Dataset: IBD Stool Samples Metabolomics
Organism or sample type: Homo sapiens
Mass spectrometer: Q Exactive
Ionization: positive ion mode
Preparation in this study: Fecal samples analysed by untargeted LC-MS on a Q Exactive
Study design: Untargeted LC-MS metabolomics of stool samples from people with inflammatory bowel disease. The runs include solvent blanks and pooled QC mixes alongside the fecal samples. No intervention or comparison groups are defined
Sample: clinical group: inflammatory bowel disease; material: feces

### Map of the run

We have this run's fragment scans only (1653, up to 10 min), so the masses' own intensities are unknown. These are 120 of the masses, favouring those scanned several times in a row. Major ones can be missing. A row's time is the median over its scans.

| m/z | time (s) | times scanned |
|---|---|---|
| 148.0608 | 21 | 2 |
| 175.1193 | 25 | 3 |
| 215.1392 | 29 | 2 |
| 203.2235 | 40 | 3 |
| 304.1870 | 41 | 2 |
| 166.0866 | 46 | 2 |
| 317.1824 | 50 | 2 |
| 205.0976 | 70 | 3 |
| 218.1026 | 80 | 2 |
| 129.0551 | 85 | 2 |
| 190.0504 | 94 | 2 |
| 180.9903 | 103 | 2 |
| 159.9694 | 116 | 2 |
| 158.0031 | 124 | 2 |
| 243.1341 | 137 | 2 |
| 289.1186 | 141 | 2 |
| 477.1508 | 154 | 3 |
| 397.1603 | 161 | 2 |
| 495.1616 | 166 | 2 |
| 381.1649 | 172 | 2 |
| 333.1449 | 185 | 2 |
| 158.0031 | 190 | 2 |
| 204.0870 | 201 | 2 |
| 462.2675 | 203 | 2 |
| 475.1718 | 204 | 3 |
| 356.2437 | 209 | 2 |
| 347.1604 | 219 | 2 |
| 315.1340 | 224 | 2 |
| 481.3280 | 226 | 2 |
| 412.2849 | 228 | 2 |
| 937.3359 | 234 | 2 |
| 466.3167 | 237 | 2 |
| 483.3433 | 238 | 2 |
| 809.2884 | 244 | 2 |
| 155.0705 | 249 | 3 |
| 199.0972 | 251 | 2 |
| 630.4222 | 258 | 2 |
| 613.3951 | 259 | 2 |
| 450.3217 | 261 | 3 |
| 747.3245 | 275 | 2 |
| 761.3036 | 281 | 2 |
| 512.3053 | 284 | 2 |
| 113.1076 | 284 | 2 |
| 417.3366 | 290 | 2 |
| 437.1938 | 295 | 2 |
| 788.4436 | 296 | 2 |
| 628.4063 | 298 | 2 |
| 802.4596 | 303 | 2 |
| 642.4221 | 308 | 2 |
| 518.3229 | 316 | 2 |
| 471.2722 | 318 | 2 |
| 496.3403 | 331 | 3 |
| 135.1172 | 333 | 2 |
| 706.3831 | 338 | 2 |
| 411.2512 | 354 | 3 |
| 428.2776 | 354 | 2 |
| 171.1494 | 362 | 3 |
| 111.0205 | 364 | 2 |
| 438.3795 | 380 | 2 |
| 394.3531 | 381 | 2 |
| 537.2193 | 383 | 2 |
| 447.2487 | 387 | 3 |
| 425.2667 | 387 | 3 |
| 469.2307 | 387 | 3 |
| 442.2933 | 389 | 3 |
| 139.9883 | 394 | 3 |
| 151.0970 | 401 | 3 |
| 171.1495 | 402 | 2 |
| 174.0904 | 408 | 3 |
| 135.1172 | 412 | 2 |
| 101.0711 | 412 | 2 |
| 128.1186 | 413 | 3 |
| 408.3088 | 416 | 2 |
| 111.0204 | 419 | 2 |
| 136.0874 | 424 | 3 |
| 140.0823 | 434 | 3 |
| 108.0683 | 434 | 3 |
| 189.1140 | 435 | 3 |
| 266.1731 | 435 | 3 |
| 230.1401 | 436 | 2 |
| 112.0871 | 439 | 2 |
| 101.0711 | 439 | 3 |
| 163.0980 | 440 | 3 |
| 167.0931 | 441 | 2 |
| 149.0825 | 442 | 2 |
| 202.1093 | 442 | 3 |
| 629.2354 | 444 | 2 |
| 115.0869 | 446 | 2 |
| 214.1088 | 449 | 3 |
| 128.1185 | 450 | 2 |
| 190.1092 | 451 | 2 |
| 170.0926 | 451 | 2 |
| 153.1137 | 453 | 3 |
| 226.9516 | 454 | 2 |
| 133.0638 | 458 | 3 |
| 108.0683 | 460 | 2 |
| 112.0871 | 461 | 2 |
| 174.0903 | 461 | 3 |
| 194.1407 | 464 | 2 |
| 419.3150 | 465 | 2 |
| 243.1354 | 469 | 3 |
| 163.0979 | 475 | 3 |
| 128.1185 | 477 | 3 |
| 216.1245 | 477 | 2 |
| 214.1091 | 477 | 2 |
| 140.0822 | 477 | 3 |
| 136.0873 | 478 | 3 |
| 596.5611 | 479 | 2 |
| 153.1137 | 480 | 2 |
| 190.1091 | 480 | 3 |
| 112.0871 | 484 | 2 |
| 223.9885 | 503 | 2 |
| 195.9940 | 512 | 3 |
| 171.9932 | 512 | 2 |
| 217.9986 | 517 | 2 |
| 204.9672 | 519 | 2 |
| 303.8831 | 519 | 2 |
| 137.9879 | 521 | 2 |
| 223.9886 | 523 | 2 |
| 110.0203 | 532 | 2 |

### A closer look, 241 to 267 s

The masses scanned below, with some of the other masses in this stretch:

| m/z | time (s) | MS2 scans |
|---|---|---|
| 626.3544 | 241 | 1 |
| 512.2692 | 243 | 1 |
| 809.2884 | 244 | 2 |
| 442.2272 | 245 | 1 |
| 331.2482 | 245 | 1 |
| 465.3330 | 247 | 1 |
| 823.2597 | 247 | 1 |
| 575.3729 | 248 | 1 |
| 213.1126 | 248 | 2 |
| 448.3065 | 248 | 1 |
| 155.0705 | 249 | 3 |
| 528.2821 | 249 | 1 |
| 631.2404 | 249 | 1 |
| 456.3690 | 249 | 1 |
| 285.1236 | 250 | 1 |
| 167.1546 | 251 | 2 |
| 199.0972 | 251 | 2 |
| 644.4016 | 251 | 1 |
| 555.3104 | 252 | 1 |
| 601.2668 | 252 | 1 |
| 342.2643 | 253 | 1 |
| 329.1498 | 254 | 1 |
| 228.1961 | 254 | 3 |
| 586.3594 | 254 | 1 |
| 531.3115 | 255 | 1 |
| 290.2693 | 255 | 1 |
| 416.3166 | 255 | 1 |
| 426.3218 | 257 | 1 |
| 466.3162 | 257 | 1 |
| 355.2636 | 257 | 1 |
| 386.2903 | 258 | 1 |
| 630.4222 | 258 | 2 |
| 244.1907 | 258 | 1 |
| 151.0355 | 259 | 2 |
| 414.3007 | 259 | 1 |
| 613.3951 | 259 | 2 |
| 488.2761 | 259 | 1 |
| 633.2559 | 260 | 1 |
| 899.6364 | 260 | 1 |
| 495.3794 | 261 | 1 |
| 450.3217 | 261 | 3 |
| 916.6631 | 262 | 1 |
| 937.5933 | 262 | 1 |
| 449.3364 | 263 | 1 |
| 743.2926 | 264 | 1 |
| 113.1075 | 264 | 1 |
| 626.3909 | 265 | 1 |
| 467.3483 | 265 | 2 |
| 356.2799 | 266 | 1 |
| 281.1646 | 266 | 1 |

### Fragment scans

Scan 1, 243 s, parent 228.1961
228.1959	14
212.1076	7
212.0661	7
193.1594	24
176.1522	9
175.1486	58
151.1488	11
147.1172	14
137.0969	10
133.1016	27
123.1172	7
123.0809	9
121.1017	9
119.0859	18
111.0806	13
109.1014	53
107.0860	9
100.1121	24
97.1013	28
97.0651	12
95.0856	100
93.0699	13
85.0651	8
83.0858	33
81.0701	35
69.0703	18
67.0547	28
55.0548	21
The ion is C13H26NO2+. Confidence 1.00. Likely class: Fatty Acyls.
Annotated peaks:
- 228.1959: precursor
- 193.1594: C13H21O+ loss of H2O + NH3
- 175.1486: C13H19+ loss of 2 H2O + NH3
- 151.1488: C11H19+ loss of C2H7NO2
- 147.1172: C11H15+
- 133.1016: C10H13+
- 123.1172: C9H15+
- 123.0809: C8H11O+
- 121.1017: C9H13+
- 119.0859: C9H11+
- 111.0806: C7H11O+
- 109.1014: C8H13+
- 107.0860: C8H11+
- 100.1121: C6H14N+
- 97.1013: C7H13+
- 97.0651: C6H9O+
- 95.0856: C7H11+
- 93.0699: C7H9+
- 85.0651: C5H9O+
- 83.0858: C6H11+
- 81.0701: C6H9+
- 69.0703: C5H9+
- 67.0547: C5H7+
- 55.0548: C4H7+

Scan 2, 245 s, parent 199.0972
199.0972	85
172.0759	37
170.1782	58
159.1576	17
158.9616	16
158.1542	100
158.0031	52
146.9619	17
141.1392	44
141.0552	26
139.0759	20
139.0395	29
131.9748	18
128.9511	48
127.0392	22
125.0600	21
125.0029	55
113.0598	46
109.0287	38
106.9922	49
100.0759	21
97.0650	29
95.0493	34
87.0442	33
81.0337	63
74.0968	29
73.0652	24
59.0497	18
Best ion formula, uncertain: C10H15O4+. This scan alone may not settle the call.

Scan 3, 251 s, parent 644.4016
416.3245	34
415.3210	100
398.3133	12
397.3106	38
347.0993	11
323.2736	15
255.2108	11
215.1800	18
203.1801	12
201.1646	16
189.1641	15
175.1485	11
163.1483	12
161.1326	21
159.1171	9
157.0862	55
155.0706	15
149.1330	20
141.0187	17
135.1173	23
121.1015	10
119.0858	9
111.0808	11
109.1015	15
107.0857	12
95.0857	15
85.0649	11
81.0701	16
Small ions: 163.1483 C12H19+, 161.1326 C12H17+, 159.1171 C12H15+, 157.0862 C8H13O3+, 155.0706 C8H11O3+, 149.1330 C11H17+, 141.0187 C6H5O4+, 135.1173 C10H15+, 121.1015 C9H13+, 119.0858 C9H11+, 111.0808 C7H11O+, 109.1015 C8H13+, 107.0857 C8H11+, 95.0857 C7H11+, 85.0649 C5H9O+, 81.0701 C6H9+. Formula: undetermined. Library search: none.

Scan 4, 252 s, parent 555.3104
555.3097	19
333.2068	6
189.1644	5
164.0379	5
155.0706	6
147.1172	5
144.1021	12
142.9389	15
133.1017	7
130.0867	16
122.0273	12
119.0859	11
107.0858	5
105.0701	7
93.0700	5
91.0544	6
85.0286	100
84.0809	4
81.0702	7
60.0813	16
Candidate ion formulas, none certain: C28H47N2O7S+ 0.56. If C28H47N2O7S+: peaks explained: 333.2068 C20H29O4+, 189.1644 C14H21+, 164.0379 C5H10NO3S+, 155.0706 C8H11O3+, 147.1172 C11H15+, 144.1021 C7H14NO2+, 133.1017 C10H13+, 130.0867 C6H12NO2+, 122.0273 C3H8NO2S+, 119.0859 C9H11+, 107.0858 C8H11+, 105.0701 C8H9+, 93.0700 C7H9+, 91.0544 C7H7+, 85.0286 C4H5O2+, 84.0809 C5H10N+, 81.0702 C6H9+, 60.0813 C3H10N+. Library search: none.

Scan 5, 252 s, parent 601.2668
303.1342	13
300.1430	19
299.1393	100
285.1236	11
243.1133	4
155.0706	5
The ion is C33H37N4O7+. Confidence 0.95. Likely class: Tetrapyrroles and derivatives.
Annotated peaks:
- 303.1342: C16H19N2O4+
- 299.1393: C17H19N2O3+
- 285.1236: C16H17N2O3+
- 243.1133: C14H15N2O2+
- 155.0706: C8H11O3+

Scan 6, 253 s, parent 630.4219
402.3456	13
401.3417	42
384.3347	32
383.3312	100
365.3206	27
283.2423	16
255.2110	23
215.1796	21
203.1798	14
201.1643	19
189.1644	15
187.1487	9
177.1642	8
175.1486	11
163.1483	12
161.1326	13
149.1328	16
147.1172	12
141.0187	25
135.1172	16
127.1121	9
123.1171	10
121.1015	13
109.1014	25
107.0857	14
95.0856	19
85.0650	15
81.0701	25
Ion C33H60NO10+, likely [M+NH4]+ of C33H56O10; structure open. Confidence 0.95. Likely class: Steroids and steroid derivatives.
Annotated peaks:
- 401.3417: C27H45O2+
- 283.2423: C21H31+
- 255.2110: C19H27+
- 215.1796: C16H23+
- 203.1798: C15H23+
- 201.1643: C15H21+
- 189.1644: C14H21+
- 187.1487: C14H19+
- 177.1642: C13H21+
- 175.1486: C13H19+
- 163.1483: C12H19+
- 161.1326: C12H17+
- 149.1328: C11H17+
- 147.1172: C11H15+
- 141.0187: C6H5O4+
- 135.1172: C10H15+
- 127.1121: C8H15O+
- 123.1171: C9H15+
- 121.1015: C9H13+
- 109.1014: C8H13+
- 107.0857: C8H11+
- 95.0856: C7H11+
- 85.0650: C5H9O+
- 81.0701: C6H9+

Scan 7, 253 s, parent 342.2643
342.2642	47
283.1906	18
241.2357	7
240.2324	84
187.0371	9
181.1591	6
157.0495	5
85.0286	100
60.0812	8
Level 3: CAR 12:1 | C19H35NO4 | [M+H]+.
Annotated peaks:
- 342.2642: precursor
- 283.1906: C16H27O4+ loss of C3H9N
- 240.2324: C15H30NO+
- 181.1591: C12H21O+
- 157.0495: C7H9O4+
- 85.0286: C4H5O2+
- 60.0812: C3H10N+

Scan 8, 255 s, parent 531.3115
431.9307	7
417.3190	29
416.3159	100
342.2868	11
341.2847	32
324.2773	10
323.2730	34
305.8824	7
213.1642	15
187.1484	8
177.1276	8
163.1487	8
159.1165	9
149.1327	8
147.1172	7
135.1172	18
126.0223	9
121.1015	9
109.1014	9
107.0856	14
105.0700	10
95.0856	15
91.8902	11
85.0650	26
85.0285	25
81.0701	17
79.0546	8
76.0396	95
Small ions: 163.1487 C12H19+, 149.1327 C11H17+, 147.1172 C11H15+, 135.1172 C10H15+, 121.1015 C9H13+, 109.1014 C8H13+, 107.0856 C8H11+, 105.0700 C8H9+, 95.0856 C7H11+, 85.0650 C5H9O+, 85.0285 C4H5O2+, 81.0701 C6H9+, 79.0546 C6H7+, 76.0396 C2H6NO2+. Formula: undetermined. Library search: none.

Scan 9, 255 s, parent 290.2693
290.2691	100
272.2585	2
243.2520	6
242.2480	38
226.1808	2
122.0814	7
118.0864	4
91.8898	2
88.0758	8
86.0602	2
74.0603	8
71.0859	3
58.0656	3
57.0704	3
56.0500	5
The ion is C16H36NO3+. Confidence 0.99. Likely class: Organonitrogen compounds.
Annotated peaks:
- 290.2691: precursor
- 272.2585: C16H34NO2+ loss of H2O
- 242.2480: C15H32NO+ loss of CH4O2
- 122.0814: C4H12NO3+
- 118.0864: C5H12NO2+
- 88.0758: C4H10NO+
- 86.0602: C4H8NO+
- 74.0603: C3H8NO+
- 71.0859: C5H11+
- 58.0656: C3H8N+
- 57.0704: C4H9+
- 56.0500: C3H6N+

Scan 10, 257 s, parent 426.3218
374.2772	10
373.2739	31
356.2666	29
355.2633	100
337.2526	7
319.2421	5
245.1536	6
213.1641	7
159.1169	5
C24H40O5, seen as [M+NH4]+. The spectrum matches cholic acid, CC(CCC(=O)O)C1CCC2C3C(O)CC4CC(O)CCC4(C)C3CC(O)C12C (MSI level 2). Belongs to Lipids and lipid-like molecules / Steroids and steroid derivatives.
Annotated peaks:
- 373.2739: C24H37O3+ loss of 2 H2O + NH3
- 355.2633: C24H35O2+
- 337.2526: C24H33O+
- 213.1641: C16H21+
- 159.1169: C12H15+

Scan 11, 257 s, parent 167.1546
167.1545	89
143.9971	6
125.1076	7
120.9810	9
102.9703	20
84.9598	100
Best ion formula, uncertain: C10H19N2+. This spectrum alone may not be enough to confirm it. Some main peaks are unassigned, so the spectrum may be mixed.

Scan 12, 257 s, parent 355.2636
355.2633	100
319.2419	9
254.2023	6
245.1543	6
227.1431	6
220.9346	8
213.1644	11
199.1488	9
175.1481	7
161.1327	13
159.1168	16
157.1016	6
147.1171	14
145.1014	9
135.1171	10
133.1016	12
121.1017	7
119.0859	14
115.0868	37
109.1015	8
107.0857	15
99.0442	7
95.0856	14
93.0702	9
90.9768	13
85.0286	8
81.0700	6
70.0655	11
Neutral losses: 2 H2O to 319.2419. Small ions: 161.1327 C12H17+, 159.1168 C12H15+, 157.1016 C12H13+, 147.1171 C11H15+, 145.1014 C11H13+, 135.1171 C10H15+, 133.1016 C10H13+, 121.1017 C9H13+, 119.0859 C9H11+, 115.0868 C5H11N2O+, 109.1015 C8H13+, 107.0857 C8H11+, 99.0442 C5H7O2+, 95.0856 C7H11+, 93.0702 C7H9+, 85.0286 C4H5O2+, 81.0700 C6H9+, 70.0655 C4H8N+. Formula: undetermined. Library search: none.

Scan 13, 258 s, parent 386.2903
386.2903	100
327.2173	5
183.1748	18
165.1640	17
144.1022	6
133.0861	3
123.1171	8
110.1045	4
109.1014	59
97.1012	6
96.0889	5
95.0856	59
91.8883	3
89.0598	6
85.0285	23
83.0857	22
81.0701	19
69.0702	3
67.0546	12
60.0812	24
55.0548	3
Ion C21H40NO5+, likely [M+H]+ of C21H39NO5; structure open. Confidence 0.82.
Annotated peaks:
- 386.2903: precursor
- 327.2173: C18H31O5+ loss of C3H9N
- 183.1748: C12H23O+
- 165.1640: C12H21+
- 144.1022: C7H14NO2+
- 123.1171: C9H15+
- 109.1014: C8H13+
- 97.1012: C7H13+
- 95.0856: C7H11+
- 85.0285: C4H5O2+
- 83.0857: C6H11+
- 81.0701: C6H9+
- 69.0702: C5H9+
- 67.0546: C5H7+
- 60.0812: C3H10N+
- 55.0548: C4H7+

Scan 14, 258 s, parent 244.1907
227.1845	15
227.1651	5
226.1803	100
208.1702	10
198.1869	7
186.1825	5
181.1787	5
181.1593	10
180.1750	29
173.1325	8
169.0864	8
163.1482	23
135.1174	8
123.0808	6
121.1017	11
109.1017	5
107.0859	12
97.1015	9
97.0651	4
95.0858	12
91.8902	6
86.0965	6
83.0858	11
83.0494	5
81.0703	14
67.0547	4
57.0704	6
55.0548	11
Ion C13H26NO3+, likely [M+H]+ of C13H25NO3; structure open. Confidence 0.95. Likely class: Fatty Acyls.
Structure candidates for C13H25NO3 [M+H]+, most likely first:
- 21% 13-amino-13-oxotridecanoic acid, NC(=O)CCCCCCCCCCCC(=O)O (in silico)
- 79% other
Annotated peaks:
- 227.1651: C13H23O3+ loss of NH3
- 226.1803: C13H24NO2+ loss of H2O
- 208.1702: C13H22NO+ loss of 2 H2O
- 181.1593: C12H21O+ loss of CH5NO2
- 180.1750: C12H22N+ loss of CH2O2 + H2O
- 173.1325: C13H17+
- 163.1482: C12H19+
- 135.1174: C10H15+
- 123.0808: C8H11O+
- 121.1017: C9H13+
- 109.1017: C8H13+
- 107.0859: C8H11+
- 97.1015: C7H13+
- 97.0651: C6H9O+
- 95.0858: C7H11+
- 86.0965: C5H12N+
- 83.0858: C6H11+
- 83.0494: C5H7O+
- 81.0703: C6H9+
- 67.0547: C5H7+
- 57.0704: C4H9+
- 55.0548: C4H7+

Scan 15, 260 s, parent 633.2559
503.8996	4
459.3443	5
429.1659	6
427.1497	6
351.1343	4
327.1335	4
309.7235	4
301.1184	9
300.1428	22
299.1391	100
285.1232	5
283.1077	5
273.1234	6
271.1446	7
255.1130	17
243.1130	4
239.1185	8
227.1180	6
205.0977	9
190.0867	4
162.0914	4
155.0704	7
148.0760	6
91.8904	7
Best ion formula, uncertain: C33H37N4O9+. Confidence 0.54.
Annotated peaks:
- 429.1659: C22H25N2O7+
- 427.1497: C22H23N2O7+
- 351.1343: C20H19N2O4+
- 327.1335: C18H19N2O4+
- 301.1184: C16H17N2O4+
- 299.1391: C17H19N2O3+
- 285.1232: C16H17N2O3+
- 283.1077: C16H15N2O3+
- 273.1234: C15H17N2O3+
- 271.1446: C16H19N2O2+
- 255.1130: C15H15N2O2+
- 243.1130: C14H15N2O2+
- 239.1185: C15H15N2O+
- 227.1180: C14H15N2O+
- 205.0977: C11H13N2O2+
- 190.0867: C11H12NO2+
- 162.0914: C10H12NO+
- 155.0704: C8H11O3+
- 148.0760: C9H10NO+

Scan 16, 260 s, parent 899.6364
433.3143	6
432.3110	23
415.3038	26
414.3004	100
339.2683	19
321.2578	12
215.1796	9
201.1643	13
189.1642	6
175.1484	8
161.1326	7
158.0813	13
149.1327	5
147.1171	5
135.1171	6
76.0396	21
The ion is C52H87N2O10+. Confidence 1.00. Likely class: Steroids and steroid derivatives.
Annotated peaks:
- 432.3110: C26H42NO4+
- 414.3004: C26H40NO3+
- 339.2683: C24H35O+
- 321.2578: C24H33+
- 215.1796: C16H23+
- 201.1643: C15H21+
- 189.1642: C14H21+
- 175.1484: C13H19+
- 161.1326: C12H17+
- 158.0813: C7H12NO3+
- 149.1327: C11H17+
- 147.1171: C11H15+
- 135.1171: C10H15+
- 76.0396: C2H6NO2+

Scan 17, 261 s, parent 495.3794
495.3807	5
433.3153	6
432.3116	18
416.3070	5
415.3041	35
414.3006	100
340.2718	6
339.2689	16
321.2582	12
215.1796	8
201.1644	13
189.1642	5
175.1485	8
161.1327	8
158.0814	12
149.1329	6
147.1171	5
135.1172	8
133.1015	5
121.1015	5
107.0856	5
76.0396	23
Best ion formula, uncertain: C28H51N2O5+. Confidence 0.74. Likely class: Steroids and steroid derivatives.
Structure candidates for C28H47NO5 [M+NH4]+, most likely first:
- 6% CCOC(=O)CNC(=O)CCC(C)C1CCC2C3CCC4CC(O)CCC4(C)C3CC(O)C12C
- 6% CCOC(=O)CNC(=O)CCC(C)C1CCC2C3C(O)CC4CC(O)CCC4(C)C3CCC12C
- 3% CCOC1CCC2(C)C(C1)CC(O)C1C2CCC2(C)C(C(C)CCC(=O)NCC(=O)O)CCC12 (in silico)
- 85% other
Annotated peaks:
- 495.3807: precursor
- 432.3116: C26H42NO4+
- 414.3006: C26H40NO3+
- 215.1796: C16H23+
- 201.1644: C15H21+
- 189.1642: C14H21+
- 175.1485: C13H19+
- 161.1327: C12H17+
- 158.0814: C7H12NO3+
- 149.1329: C11H17+
- 147.1171: C11H15+
- 135.1172: C10H15+
- 133.1015: C10H13+
- 121.1015: C9H13+
- 107.0856: C8H11+
- 76.0396: C2H6NO2+

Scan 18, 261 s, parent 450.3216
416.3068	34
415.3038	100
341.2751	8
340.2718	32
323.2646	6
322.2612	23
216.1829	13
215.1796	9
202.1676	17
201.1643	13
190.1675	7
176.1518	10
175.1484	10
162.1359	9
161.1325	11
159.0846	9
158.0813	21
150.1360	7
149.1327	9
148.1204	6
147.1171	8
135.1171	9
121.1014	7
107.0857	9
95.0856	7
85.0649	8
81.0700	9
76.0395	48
The ion is C26H44NO5+. Some main peaks are unassigned, so the spectrum may be mixed.

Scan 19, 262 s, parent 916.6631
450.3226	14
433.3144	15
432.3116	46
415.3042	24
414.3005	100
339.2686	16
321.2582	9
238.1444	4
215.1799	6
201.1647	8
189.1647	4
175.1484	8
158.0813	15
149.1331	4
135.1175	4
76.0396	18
The ion is C52H90N3O10+. This ion alone may not settle the call. Confidence 0.98.
Annotated peaks:
- 450.3226: C26H44NO5+
- 432.3116: C26H42NO4+
- 414.3005: C26H40NO3+
- 339.2686: C24H35O+
- 321.2582: C24H33+
- 238.1444: C13H20NO3+
- 215.1799: C16H23+
- 201.1647: C15H21+
- 189.1647: C14H21+
- 175.1484: C13H19+
- 158.0813: C7H12NO3+
- 149.1331: C11H17+
- 135.1175: C10H15+
- 76.0396: C2H6NO2+

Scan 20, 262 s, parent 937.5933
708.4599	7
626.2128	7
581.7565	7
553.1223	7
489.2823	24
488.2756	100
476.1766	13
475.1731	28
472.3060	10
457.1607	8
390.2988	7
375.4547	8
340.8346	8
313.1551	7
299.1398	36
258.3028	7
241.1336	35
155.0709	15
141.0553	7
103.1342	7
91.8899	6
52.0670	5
Small ions: 155.0709 C8H11O3+, 141.0553 C7H9O3+. Formula: undetermined. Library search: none.

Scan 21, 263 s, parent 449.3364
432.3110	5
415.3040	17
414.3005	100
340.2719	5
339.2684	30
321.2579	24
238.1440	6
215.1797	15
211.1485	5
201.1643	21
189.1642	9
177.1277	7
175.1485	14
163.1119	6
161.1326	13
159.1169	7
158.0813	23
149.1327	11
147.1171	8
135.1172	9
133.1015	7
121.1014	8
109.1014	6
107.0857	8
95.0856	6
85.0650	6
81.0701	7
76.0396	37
Best ion formula, uncertain: C26H45N2O4+. Confidence 0.54.
Structure candidates for C26H41NO4 [M+NH4]+, most likely first:
- 12% CC(CCC(=O)NCC(=O)O)C1CCC2C3CC=C4CC(O)CCC4(C)C3CCC12C
- 88% other
Annotated peaks:
- 432.3110: C26H42NO4+ loss of NH3
- 414.3005: C26H40NO3+ loss of H2O + NH3
- 339.2684: C24H35O+
- 321.2579: C24H33+
- 238.1440: C13H20NO3+
- 215.1797: C16H23+
- 211.1485: C16H19+
- 201.1643: C15H21+
- 189.1642: C14H21+
- 177.1277: C12H17O+
- 175.1485: C13H19+
- 163.1119: C11H15O+
- 161.1326: C12H17+
- 159.1169: C12H15+
- 158.0813: C7H12NO3+
- 149.1327: C11H17+
- 147.1171: C11H15+
- 135.1172: C10H15+
- 133.1015: C10H13+
- 121.1014: C9H13+
- 109.1014: C8H13+
- 107.0857: C8H11+
- 95.0856: C7H11+
- 85.0650: C5H9O+
- 81.0701: C6H9+
- 76.0396: C2H6NO2+

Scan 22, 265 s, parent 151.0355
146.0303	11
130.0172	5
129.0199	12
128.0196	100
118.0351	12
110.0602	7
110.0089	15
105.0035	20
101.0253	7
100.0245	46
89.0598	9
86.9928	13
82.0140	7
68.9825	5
Likely magnesium adduct ion: MgC5H7N2O2+. Confidence 0.79.

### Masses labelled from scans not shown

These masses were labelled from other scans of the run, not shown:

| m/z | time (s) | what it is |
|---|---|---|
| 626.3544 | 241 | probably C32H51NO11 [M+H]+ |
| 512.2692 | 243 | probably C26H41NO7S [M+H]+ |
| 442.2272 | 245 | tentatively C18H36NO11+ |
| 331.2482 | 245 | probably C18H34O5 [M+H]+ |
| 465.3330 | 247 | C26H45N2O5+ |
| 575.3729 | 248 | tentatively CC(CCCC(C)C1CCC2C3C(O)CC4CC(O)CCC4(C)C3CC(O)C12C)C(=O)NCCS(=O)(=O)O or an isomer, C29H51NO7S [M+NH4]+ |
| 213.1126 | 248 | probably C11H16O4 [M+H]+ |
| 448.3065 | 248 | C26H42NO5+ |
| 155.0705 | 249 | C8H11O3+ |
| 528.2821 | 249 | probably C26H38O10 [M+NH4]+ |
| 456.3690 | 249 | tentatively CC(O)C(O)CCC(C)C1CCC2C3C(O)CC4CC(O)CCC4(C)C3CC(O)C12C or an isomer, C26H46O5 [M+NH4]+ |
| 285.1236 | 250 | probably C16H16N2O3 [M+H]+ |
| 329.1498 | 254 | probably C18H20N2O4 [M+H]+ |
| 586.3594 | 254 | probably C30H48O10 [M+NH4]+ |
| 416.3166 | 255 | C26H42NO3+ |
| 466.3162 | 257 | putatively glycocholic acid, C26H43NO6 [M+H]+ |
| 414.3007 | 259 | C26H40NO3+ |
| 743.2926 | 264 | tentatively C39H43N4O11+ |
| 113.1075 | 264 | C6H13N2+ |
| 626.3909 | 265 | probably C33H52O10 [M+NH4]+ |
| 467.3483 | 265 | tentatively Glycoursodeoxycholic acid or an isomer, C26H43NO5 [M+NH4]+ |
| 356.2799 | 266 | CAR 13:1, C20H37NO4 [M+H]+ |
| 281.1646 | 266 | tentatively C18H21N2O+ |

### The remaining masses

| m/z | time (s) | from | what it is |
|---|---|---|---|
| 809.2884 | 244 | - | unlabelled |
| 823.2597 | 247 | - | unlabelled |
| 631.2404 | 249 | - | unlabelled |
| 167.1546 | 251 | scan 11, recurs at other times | tentatively C10H19N2+ (the spectrum may be mixed) (perhaps background, or a peak's tail) |
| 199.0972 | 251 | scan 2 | tentatively C10H15O4+ |
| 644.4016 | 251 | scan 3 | unlabelled |
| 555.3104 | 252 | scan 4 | unlabelled |
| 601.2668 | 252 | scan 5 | C33H37N4O7+ |
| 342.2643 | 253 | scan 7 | CAR 12:1, C19H35NO4 [M+H]+ |
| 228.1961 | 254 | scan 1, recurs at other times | C13H26NO2+ (perhaps background, or a peak's tail) |
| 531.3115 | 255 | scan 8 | unlabelled |
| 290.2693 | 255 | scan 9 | C16H36NO3+ |
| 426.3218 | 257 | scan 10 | putatively cholic acid, C24H40O5 [M+NH4]+ |
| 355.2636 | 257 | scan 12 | unlabelled |
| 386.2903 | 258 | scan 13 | probably C21H39NO5 [M+H]+ |
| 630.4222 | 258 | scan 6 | probably C33H56O10 [M+NH4]+ |
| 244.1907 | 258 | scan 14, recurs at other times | probably C13H25NO3 [M+H]+ (perhaps background, or a peak's tail) |
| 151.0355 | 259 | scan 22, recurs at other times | probably a magnesium adduct ion (perhaps background, or a peak's tail) |
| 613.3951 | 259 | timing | probably [M+H]+ of the molecule that gives 630.4222 (C33H56O10) |
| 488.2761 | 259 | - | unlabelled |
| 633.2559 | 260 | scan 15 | tentatively C33H37N4O9+ |
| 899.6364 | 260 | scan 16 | C52H87N2O10+ |
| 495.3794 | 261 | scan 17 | tentatively C28H51N2O5+ |
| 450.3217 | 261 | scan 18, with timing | probably [M+H]+ of the molecule that gives 467.3483 (tentatively Glycoursodeoxycholic acid or an isomer) |
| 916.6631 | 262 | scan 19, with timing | probably [2M+NH4]+ of the molecule that gives 467.3483 (tentatively Glycoursodeoxycholic acid or an isomer) |
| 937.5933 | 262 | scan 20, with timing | probably [2M+K]+ of the molecule that gives 467.3483 (tentatively Glycoursodeoxycholic acid or an isomer) |
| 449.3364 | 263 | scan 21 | tentatively C26H45N2O4+ |

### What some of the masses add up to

- At 258 s, 2 masses probably come from one molecule, C33H56O10: 630.4222 [M+NH4]+ and 613.3951 [M+H]+.
- At 265 s, 4 masses probably come from one molecule, tentatively Glycoursodeoxycholic acid or an isomer (C26H43NO5): 467.3483 [M+NH4]+, 450.3217 [M+H]+, 916.6631 [2M+NH4]+ and 937.5933 [2M+K]+.